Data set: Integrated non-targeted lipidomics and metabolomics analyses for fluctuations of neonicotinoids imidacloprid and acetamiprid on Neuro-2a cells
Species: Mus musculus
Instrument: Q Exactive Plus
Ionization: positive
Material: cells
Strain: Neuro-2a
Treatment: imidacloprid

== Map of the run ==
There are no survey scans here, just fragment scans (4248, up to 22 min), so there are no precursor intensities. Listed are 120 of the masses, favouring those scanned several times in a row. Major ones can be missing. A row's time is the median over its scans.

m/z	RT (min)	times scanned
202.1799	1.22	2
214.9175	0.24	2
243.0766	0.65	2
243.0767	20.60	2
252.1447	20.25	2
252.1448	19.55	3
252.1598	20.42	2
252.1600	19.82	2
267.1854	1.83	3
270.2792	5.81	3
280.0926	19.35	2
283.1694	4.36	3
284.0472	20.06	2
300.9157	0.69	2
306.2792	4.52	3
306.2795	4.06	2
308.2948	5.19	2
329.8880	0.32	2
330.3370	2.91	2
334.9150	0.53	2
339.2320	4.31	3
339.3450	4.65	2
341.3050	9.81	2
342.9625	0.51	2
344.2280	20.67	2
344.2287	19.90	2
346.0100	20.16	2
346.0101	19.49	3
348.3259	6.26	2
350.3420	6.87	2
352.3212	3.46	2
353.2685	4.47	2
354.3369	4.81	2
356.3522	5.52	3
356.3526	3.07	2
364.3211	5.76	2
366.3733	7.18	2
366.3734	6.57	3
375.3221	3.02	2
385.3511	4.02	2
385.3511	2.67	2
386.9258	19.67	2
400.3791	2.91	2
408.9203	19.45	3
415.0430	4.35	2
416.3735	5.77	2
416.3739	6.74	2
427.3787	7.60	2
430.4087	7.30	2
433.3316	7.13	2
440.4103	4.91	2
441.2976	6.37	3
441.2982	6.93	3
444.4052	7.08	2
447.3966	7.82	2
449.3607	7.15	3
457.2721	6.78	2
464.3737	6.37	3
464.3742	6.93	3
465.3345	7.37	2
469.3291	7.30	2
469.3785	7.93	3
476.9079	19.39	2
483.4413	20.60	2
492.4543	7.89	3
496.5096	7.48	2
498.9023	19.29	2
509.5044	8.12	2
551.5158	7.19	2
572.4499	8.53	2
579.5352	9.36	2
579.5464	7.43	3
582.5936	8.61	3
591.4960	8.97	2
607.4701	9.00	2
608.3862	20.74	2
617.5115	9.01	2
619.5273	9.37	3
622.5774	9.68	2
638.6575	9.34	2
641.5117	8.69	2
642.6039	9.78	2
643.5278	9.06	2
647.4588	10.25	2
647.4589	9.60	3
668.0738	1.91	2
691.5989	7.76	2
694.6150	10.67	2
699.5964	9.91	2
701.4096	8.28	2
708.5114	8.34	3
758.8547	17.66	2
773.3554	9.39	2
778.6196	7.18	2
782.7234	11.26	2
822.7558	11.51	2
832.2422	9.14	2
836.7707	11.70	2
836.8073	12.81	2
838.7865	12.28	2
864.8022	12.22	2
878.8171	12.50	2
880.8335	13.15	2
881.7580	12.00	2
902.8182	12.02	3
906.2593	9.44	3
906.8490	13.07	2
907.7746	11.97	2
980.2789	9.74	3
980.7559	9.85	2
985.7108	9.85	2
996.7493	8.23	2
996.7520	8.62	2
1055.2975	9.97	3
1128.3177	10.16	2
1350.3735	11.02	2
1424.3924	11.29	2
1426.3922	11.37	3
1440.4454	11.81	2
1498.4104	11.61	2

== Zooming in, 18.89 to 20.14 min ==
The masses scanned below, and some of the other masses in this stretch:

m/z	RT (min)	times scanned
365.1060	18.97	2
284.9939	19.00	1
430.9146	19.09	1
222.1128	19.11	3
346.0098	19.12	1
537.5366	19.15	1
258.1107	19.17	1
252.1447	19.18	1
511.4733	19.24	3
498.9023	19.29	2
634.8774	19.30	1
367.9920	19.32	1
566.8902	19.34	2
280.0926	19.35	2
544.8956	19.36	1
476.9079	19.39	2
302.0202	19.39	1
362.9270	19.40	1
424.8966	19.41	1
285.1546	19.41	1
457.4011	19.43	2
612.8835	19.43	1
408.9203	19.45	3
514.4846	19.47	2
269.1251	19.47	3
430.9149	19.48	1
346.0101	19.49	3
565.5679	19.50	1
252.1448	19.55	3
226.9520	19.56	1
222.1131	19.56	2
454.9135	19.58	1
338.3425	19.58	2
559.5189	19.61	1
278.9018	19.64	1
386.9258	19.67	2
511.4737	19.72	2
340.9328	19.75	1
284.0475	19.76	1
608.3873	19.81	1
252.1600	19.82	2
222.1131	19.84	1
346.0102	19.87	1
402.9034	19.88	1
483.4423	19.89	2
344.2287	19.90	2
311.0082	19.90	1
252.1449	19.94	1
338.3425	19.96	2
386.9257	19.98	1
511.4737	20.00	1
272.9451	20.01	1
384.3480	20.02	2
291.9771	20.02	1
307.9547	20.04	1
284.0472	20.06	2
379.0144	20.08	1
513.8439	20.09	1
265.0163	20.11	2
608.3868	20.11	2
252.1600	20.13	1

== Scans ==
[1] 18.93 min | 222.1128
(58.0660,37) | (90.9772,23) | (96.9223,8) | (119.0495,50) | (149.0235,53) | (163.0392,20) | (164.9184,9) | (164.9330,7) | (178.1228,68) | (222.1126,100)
The ion is C12H16NO3+.
Possible structures for C12H16NO3 [M]+ (probability): 0.09 C[N+](C)(C)CC(=O)c1ccc(C(=O)O)cc1 (in silico); 0.07 C[N+](C)(C)C(C(=O)O)C(=O)c1ccccc1 (in silico); 0.84 none of these
Assigned peaks: m/z 58.0660 C3H8N+; m/z 119.0495 C8H7O+; m/z 149.0235 C8H5O3+ (loss of C4H11N); m/z 163.0392 C9H7O3+ (loss of C3H9N); m/z 178.1228 C11H16NO+ (loss of CO2); m/z 222.1126 C12H16NO3+ precursor

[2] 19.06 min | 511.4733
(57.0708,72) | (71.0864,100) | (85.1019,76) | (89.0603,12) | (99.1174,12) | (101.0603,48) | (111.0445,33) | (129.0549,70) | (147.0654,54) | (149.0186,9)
The ion is C32H63O4+. Likely class: Fatty Acyls.
Assigned peaks: m/z 57.0708 C4H9+; m/z 71.0864 C5H11+; m/z 85.1019 C6H13+; m/z 99.1174 C7H15+; m/z 101.0603 C5H9O2+; m/z 111.0445 C6H7O2+; m/z 129.0549 C6H9O3+; m/z 147.0654 C6H11O4+

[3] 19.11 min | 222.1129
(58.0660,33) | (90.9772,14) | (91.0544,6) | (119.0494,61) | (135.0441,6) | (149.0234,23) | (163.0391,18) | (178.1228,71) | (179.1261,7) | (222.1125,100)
The ion is C12H16NO3+.
Possible structures for C12H16NO3 [M]+ (probability): 0.09 C[N+](C)(C)CC(=O)c1ccc(C(=O)O)cc1 (in silico); 0.07 C[N+](C)(C)C(C(=O)O)C(=O)c1ccccc1 (in silico); 0.84 none of these
Assigned peaks: m/z 58.0660 C3H8N+; m/z 91.0544 C7H7+; m/z 119.0494 C8H7O+; m/z 135.0441 C8H7O2+ (loss of C4H9NO); m/z 149.0234 C8H5O3+ (loss of C4H11N); m/z 163.0391 C9H7O3+ (loss of C3H9N); m/z 178.1228 C11H16NO+ (loss of CO2); m/z 222.1125 C12H16NO3+ precursor

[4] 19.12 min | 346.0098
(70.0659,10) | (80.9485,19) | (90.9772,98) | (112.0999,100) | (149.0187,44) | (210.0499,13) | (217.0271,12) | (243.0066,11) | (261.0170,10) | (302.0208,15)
Probably not a sample metabolite as such: iron adduct ion, FeC10H14N2O8+. This scan alone may not settle the call.

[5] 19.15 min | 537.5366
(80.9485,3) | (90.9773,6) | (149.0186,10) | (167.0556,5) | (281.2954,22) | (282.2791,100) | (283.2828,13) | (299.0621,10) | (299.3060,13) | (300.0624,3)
Ranked ion formulas (unconfirmed): C34H69N2O2+ 0.33.

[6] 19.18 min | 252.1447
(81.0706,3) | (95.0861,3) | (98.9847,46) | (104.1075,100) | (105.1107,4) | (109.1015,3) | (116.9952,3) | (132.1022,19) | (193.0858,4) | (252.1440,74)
Likely formula C10H22NO6 ([M]+, ion C10H22NO6+). This scan alone may not settle the call.
Possible structures for C10H22NO6 [M]+ (probability): 0.14 C[N+](C)(C)CCOC(=O)C(O)C(O)C(O)CO (in silico); 0.86 none of these
Assigned peaks: m/z 104.1075 C5H14NO+; m/z 132.1022 C6H14NO2+; m/z 252.1440 C10H22NO6+ precursor

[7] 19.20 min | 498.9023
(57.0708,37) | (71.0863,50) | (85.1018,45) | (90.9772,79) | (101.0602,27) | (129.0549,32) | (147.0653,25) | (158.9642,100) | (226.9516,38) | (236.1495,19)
Reads as salt cluster ion. This scan alone may not settle the call.

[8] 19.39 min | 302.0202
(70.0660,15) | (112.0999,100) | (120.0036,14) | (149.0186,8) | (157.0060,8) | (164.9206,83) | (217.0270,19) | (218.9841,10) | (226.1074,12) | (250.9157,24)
Low-mass fragments fit 70.0660 C4H8N+.

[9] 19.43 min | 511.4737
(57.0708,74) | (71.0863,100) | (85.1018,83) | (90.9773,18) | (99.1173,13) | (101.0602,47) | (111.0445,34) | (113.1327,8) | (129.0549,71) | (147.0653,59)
The ion is C32H63O4+. Likely class: Fatty Acyls.
Assigned peaks: m/z 57.0708 C4H9+; m/z 71.0863 C5H11+; m/z 85.1018 C6H13+; m/z 99.1173 C7H15+; m/z 101.0602 C5H9O2+; m/z 111.0445 C6H7O2+; m/z 113.1327 C8H17+; m/z 129.0549 C6H9O3+; m/z 147.0653 C6H11O4+

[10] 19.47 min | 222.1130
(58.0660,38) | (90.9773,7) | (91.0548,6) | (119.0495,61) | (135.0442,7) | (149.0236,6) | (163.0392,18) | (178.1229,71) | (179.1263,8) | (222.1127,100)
The ion is C12H16NO3+.
Possible structures for C12H16NO3 [M]+ (probability): 0.09 C[N+](C)(C)CC(=O)c1ccc(C(=O)O)cc1 (in silico); 0.07 C[N+](C)(C)C(C(=O)O)C(=O)c1ccccc1 (in silico); 0.84 none of these
Assigned peaks: m/z 58.0660 C3H8N+; m/z 91.0548 C7H7+; m/z 119.0495 C8H7O+; m/z 135.0442 C8H7O2+ (loss of C4H9NO); m/z 149.0236 C8H5O3+ (loss of C4H11N); m/z 163.0392 C9H7O3+ (loss of C3H9N); m/z 178.1229 C11H16NO+ (loss of CO2); m/z 222.1127 C12H16NO3+ precursor

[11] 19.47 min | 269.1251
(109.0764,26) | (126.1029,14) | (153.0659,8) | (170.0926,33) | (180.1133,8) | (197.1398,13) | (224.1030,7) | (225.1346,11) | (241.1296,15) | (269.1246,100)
Likely formula C11H16N4O4 ([M+H]+, ion C11H17N4O4+). Likely class: Carboxylic acids and derivatives.
Possible structures for C11H16N4O4 [M+H]+ (probability): 0.23 Cn1cncc1CC(NC(=O)CCNC=O)C(=O)O (in silico); 0.77 none of these
Assigned peaks: m/z 109.0764 C6H9N2+; m/z 126.1029 C6H12N3+; m/z 153.0659 C7H9N2O2+; m/z 170.0926 C7H12N3O2+ (loss of C4H5NO2); m/z 180.1133 C9H14N3O+ (loss of C2H3NO3); m/z 197.1398 C9H17N4O+ (loss of C2O3); m/z 224.1030 C10H14N3O3+ (loss of CH3NO); m/z 225.1346 C10H17N4O2+ (loss of CO2); m/z 241.1296 C10H17N4O3+ (loss of CO); m/z 269.1246 C11H17N4O4+ precursor

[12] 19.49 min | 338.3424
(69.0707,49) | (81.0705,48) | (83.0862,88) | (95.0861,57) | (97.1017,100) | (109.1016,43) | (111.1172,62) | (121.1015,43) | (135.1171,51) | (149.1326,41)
Lipid FA 22:1 amide (C22H43NO, [M+H]+), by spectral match.
Assigned peaks: m/z 69.0707 C5H9+; m/z 81.0705 C6H9+; m/z 83.0862 C6H11+; m/z 95.0861 C7H11+; m/z 97.1017 C7H13+; m/z 109.1016 C8H13+; m/z 111.1172 C8H15+; m/z 121.1015 C9H13+; m/z 135.1171 C10H15+; m/z 149.1326 C11H17+

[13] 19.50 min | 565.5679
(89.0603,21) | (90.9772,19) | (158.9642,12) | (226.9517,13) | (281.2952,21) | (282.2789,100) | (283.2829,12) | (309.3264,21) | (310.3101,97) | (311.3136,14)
[M+H]+ of C36H72N2O2; probably N-[2-(hexadecanoylamino)ethyl]octadecanamide, CCCCCCCCCCCCCCCCCC(=O)NCCNC(=O)CCCCCCCCCCCCCCC or a near isomer.
Assigned peaks: m/z 281.2952 C18H37N2+; m/z 282.2789 C18H36NO+; m/z 309.3264 C20H41N2+; m/z 310.3101 C20H40NO+

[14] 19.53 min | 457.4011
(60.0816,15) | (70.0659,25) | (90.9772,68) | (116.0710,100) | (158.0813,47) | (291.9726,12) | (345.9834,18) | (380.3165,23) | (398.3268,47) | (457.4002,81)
Low-mass fragments fit 116.0710 C5H10NO2+, 70.0659 C4H8N+, 60.0816 C3H10N+.

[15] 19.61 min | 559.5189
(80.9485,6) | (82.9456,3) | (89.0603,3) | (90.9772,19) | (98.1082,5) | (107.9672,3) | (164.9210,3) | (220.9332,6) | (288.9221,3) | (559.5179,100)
Reads as inorganic or metal-containing ion.

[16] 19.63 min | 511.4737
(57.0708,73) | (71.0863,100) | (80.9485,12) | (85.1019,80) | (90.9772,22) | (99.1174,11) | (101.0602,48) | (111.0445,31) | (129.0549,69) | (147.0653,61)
The ion is C32H63O4+. Likely class: Fatty Acyls.
Assigned peaks: m/z 57.0708 C4H9+; m/z 71.0863 C5H11+; m/z 85.1019 C6H13+; m/z 99.1174 C7H15+; m/z 101.0602 C5H9O2+; m/z 111.0445 C6H7O2+; m/z 129.0549 C6H9O3+; m/z 147.0653 C6H11O4+

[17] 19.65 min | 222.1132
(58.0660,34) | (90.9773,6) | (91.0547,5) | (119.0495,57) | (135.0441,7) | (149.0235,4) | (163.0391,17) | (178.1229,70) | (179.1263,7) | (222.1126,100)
The ion is C12H16NO3+.
Possible structures for C12H16NO3 [M]+ (probability): 0.09 C[N+](C)(C)CC(=O)c1ccc(C(=O)O)cc1 (in silico); 0.07 C[N+](C)(C)C(C(=O)O)C(=O)c1ccccc1 (in silico); 0.84 none of these
Assigned peaks: m/z 58.0660 C3H8N+; m/z 91.0547 C7H7+; m/z 119.0495 C8H7O+; m/z 135.0441 C8H7O2+ (loss of C4H9NO); m/z 149.0235 C8H5O3+ (loss of C4H11N); m/z 163.0391 C9H7O3+ (loss of C3H9N); m/z 178.1229 C11H16NO+ (loss of CO2); m/z 222.1126 C12H16NO3+ precursor

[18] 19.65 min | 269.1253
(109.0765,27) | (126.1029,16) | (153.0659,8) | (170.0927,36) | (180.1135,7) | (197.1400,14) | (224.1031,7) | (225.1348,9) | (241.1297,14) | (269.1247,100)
Likely formula C11H16N4O4 ([M+H]+, ion C11H17N4O4+).
Possible structures for C11H16N4O4 [M+H]+ (probability): 0.23 Cn1cncc1CC(NC(=O)CCNC=O)C(=O)O (in silico); 0.77 none of these
Assigned peaks: m/z 109.0765 C6H9N2+; m/z 126.1029 C6H12N3+; m/z 153.0659 C7H9N2O2+; m/z 170.0927 C7H12N3O2+ (loss of C4H5NO2); m/z 180.1135 C9H14N3O+ (loss of C2H3NO3); m/z 197.1400 C9H17N4O+ (loss of C2O3); m/z 224.1031 C10H14N3O3+ (loss of CH3NO); m/z 225.1348 C10H17N4O2+ (loss of CO2); m/z 241.1297 C10H17N4O3+ (loss of CO); m/z 269.1247 C11H17N4O4+ precursor

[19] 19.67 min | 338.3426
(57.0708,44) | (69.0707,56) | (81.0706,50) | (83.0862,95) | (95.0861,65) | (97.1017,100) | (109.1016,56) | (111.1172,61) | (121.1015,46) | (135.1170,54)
C22H43NO, seen as [M+H]+: FA 22:1 amide.
Assigned peaks: m/z 57.0708 C4H9+; m/z 69.0707 C5H9+; m/z 81.0706 C6H9+; m/z 83.0862 C6H11+; m/z 95.0861 C7H11+; m/z 97.1017 C7H13+; m/z 109.1016 C8H13+; m/z 111.1172 C8H15+; m/z 121.1015 C9H13+; m/z 135.1170 C10H15+

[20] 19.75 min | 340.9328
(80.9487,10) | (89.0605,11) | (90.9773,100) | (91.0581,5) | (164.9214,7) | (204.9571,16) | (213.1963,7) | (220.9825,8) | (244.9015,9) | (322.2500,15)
Reads as inorganic or metal-containing ion. This scan alone may not settle the call.

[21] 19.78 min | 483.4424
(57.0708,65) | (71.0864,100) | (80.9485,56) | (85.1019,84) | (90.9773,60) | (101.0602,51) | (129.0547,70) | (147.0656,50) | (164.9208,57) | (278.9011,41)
Likely formula C30H58O4 ([M+H]+, ion C30H59O4+).
Possible structures for C30H58O4 [M+H]+ (probability): 0.18 bis(10-methylundecyl) hexanedioate, CC(C)CCCCCCCCCOC(=O)CCCCC(=O)OCCCCCCCCCC(C)C; 0.11 didodecyl hexanedioate, CCCCCCCCCCCCOC(=O)CCCCC(=O)OCCCCCCCCCCCC; 0.71 none of these
Assigned peaks: m/z 57.0708 C4H9+; m/z 71.0864 C5H11+; m/z 85.1019 C6H13+; m/z 101.0602 C5H9O2+; m/z 129.0547 C6H9O3+; m/z 147.0656 C6H11O4+

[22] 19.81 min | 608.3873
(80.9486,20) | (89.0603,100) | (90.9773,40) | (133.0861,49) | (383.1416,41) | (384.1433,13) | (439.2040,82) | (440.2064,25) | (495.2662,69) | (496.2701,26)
Tentatively HO-PEG13-OH, OCCOCCOCCOCCOCCOCCOCCOCCOCCOCCOCCOCCOCCO (C26H54O14, [M+NH4]+).

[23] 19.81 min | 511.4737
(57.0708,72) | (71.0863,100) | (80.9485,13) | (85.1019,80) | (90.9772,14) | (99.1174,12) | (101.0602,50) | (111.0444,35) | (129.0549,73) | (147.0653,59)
The ion is C32H63O4+.
Assigned peaks: m/z 57.0708 C4H9+; m/z 71.0863 C5H11+; m/z 85.1019 C6H13+; m/z 99.1174 C7H15+; m/z 101.0602 C5H9O2+; m/z 111.0444 C6H7O2+; m/z 129.0549 C6H9O3+; m/z 147.0653 C6H11O4+

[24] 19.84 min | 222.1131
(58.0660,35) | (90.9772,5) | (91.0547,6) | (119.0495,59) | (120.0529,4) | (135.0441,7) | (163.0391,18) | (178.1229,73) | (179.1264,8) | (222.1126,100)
The ion is C12H16NO3+.
Possible structures for C12H16NO3 [M]+ (probability): 0.09 C[N+](C)(C)CC(=O)c1ccc(C(=O)O)cc1 (in silico); 0.07 C[N+](C)(C)C(C(=O)O)C(=O)c1ccccc1 (in silico); 0.84 none of these
Assigned peaks: m/z 58.0660 C3H8N+; m/z 91.0547 C7H7+; m/z 119.0495 C8H7O+; m/z 135.0441 C8H7O2+ (loss of C4H9NO); m/z 163.0391 C9H7O3+ (loss of C3H9N); m/z 178.1229 C11H16NO+ (loss of CO2); m/z 222.1126 C12H16NO3+ precursor

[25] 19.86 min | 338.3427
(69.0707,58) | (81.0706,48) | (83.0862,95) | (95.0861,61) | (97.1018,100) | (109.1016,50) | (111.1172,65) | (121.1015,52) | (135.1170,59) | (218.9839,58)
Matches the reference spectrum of FA 22:1 amide: C22H43NO, ion [M+H]+.
Assigned peaks: m/z 69.0707 C5H9+; m/z 81.0706 C6H9+; m/z 83.0862 C6H11+; m/z 95.0861 C7H11+; m/z 97.1018 C7H13+; m/z 109.1016 C8H13+; m/z 111.1172 C8H15+; m/z 121.1015 C9H13+; m/z 135.1170 C10H15+

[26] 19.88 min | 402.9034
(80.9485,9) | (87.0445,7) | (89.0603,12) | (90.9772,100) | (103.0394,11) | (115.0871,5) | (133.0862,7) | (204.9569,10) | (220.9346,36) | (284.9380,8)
Reads as inorganic or metal-containing ion.

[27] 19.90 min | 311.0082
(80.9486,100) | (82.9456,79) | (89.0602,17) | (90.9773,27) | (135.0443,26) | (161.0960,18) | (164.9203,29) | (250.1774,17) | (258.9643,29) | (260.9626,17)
Low-mass fragments fit 89.0602 C4H9O2+.

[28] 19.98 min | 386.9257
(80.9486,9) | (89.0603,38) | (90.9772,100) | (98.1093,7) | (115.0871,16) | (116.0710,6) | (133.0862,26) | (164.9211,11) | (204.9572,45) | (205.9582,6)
Low-mass fragments fit 116.0710 C5H10NO2+, 115.0871 C5H11N2O+, 89.0603 C4H9O2+.

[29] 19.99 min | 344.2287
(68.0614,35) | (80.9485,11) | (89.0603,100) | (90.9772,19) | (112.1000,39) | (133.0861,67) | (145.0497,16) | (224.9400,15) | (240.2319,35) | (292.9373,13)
Best structure, with high confidence: heptaethylene glycol, OCCOCCOCCOCCOCCOCCOCCO (C14H30O8, [M+NH4]+).
Possible structures for C14H30O8 [M+NH4]+ (probability): 0.93 heptaethylene glycol, OCCOCCOCCOCCOCCOCCOCCO; 0.07 none of these
Assigned peaks: m/z 89.0603 C4H9O2+ from *CCOCCO; m/z 133.0861 C6H13O3+ from *CCOCCOCCO; m/z 145.0497 C6H9O4+

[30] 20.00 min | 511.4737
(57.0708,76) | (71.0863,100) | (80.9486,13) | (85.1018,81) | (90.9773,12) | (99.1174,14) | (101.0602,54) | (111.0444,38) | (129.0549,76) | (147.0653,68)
The ion is C32H63O4+. This scan alone may not settle the call.
Assigned peaks: m/z 57.0708 C4H9+; m/z 71.0863 C5H11+; m/z 85.1018 C6H13+; m/z 99.1174 C7H15+; m/z 101.0602 C5H9O2+; m/z 111.0444 C6H7O2+; m/z 129.0549 C6H9O3+; m/z 147.0653 C6H11O4+

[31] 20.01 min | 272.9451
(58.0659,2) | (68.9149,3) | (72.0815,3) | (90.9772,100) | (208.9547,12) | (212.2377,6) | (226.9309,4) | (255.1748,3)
Reads as inorganic or metal-containing ion.

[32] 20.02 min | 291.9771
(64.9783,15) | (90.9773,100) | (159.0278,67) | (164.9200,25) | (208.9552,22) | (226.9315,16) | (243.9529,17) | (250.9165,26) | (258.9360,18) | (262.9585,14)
Reads as inorganic or metal-containing ion.

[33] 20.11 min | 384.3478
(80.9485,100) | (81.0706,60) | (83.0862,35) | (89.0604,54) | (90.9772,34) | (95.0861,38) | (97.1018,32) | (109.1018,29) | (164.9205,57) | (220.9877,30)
Low-mass fragments fit 109.1018 C8H13+, 97.1018 C7H13+, 95.0861 C7H11+, 89.0604 C4H9O2+, 83.0862 C6H11+, 81.0706 C6H9+.

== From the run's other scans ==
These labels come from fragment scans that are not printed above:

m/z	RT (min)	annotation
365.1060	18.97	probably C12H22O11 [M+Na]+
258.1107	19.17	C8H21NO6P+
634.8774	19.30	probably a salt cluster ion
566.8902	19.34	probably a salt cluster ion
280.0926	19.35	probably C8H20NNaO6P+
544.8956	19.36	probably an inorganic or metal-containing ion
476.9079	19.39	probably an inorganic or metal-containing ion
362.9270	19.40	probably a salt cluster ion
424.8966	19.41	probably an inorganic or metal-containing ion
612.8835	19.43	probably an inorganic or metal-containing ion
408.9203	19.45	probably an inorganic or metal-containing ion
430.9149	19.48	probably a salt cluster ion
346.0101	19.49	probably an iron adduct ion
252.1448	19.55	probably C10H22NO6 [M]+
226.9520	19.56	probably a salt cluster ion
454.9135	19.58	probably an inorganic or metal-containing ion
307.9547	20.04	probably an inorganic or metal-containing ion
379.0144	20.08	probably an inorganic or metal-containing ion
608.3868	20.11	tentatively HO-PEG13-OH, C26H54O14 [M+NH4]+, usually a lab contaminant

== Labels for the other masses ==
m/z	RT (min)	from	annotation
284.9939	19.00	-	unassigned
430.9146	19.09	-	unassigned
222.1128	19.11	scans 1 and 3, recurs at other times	C12H16NO3+ (perhaps background, or a peak's tail)
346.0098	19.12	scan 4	probably an iron adduct ion
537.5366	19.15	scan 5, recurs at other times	unassigned (perhaps background, or a peak's tail)
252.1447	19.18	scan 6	probably C10H22NO6 [M]+
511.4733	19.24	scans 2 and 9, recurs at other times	C32H63O4+ (perhaps background, or a peak's tail)
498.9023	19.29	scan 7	probably a salt cluster ion
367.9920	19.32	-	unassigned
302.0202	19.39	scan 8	unassigned
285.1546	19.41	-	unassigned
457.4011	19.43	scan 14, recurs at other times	unassigned (perhaps background, or a peak's tail)
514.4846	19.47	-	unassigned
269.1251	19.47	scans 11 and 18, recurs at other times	probably C11H16N4O4 [M+H]+ (perhaps background, or a peak's tail)
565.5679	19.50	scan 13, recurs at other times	likely N-[2-(hexadecanoylamino)ethyl]octadecanamide or an isomer, C36H72N2O2 [M+H]+, usually a lab contaminant (perhaps background, or a peak's tail)
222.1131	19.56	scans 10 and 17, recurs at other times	C12H16NO3+ (perhaps background, or a peak's tail)
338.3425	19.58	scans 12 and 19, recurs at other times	putatively FA 22:1 amide, C22H43NO [M+H]+, usually a lab contaminant (perhaps background, or a peak's tail)
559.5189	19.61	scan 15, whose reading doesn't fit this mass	unassigned
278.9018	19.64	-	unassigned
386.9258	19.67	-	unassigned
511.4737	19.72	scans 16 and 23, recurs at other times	C32H63O4+ (perhaps background, or a peak's tail)
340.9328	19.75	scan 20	probably an inorganic or metal-containing ion
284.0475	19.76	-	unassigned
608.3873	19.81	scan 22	tentatively HO-PEG13-OH, C26H54O14 [M+NH4]+, usually a lab contaminant
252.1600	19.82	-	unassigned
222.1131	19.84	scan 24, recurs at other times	C12H16NO3+ (perhaps background, or a peak's tail)
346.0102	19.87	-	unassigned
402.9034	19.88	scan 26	probably an inorganic or metal-containing ion
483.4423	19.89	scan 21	probably C30H58O4 [M+H]+
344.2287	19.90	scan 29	heptaethylene glycol, C14H30O8 [M+NH4]+, usually a lab contaminant
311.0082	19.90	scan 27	unassigned
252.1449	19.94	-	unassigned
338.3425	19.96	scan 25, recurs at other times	putatively FA 22:1 amide, C22H43NO [M+H]+, usually a lab contaminant (perhaps background, or a peak's tail)
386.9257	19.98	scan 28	unassigned
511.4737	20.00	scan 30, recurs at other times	probably C32H63O4+ (perhaps background, or a peak's tail)
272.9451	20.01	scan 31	probably an inorganic or metal-containing ion
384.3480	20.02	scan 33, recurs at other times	unassigned (perhaps background, or a peak's tail)
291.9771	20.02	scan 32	probably an inorganic or metal-containing ion
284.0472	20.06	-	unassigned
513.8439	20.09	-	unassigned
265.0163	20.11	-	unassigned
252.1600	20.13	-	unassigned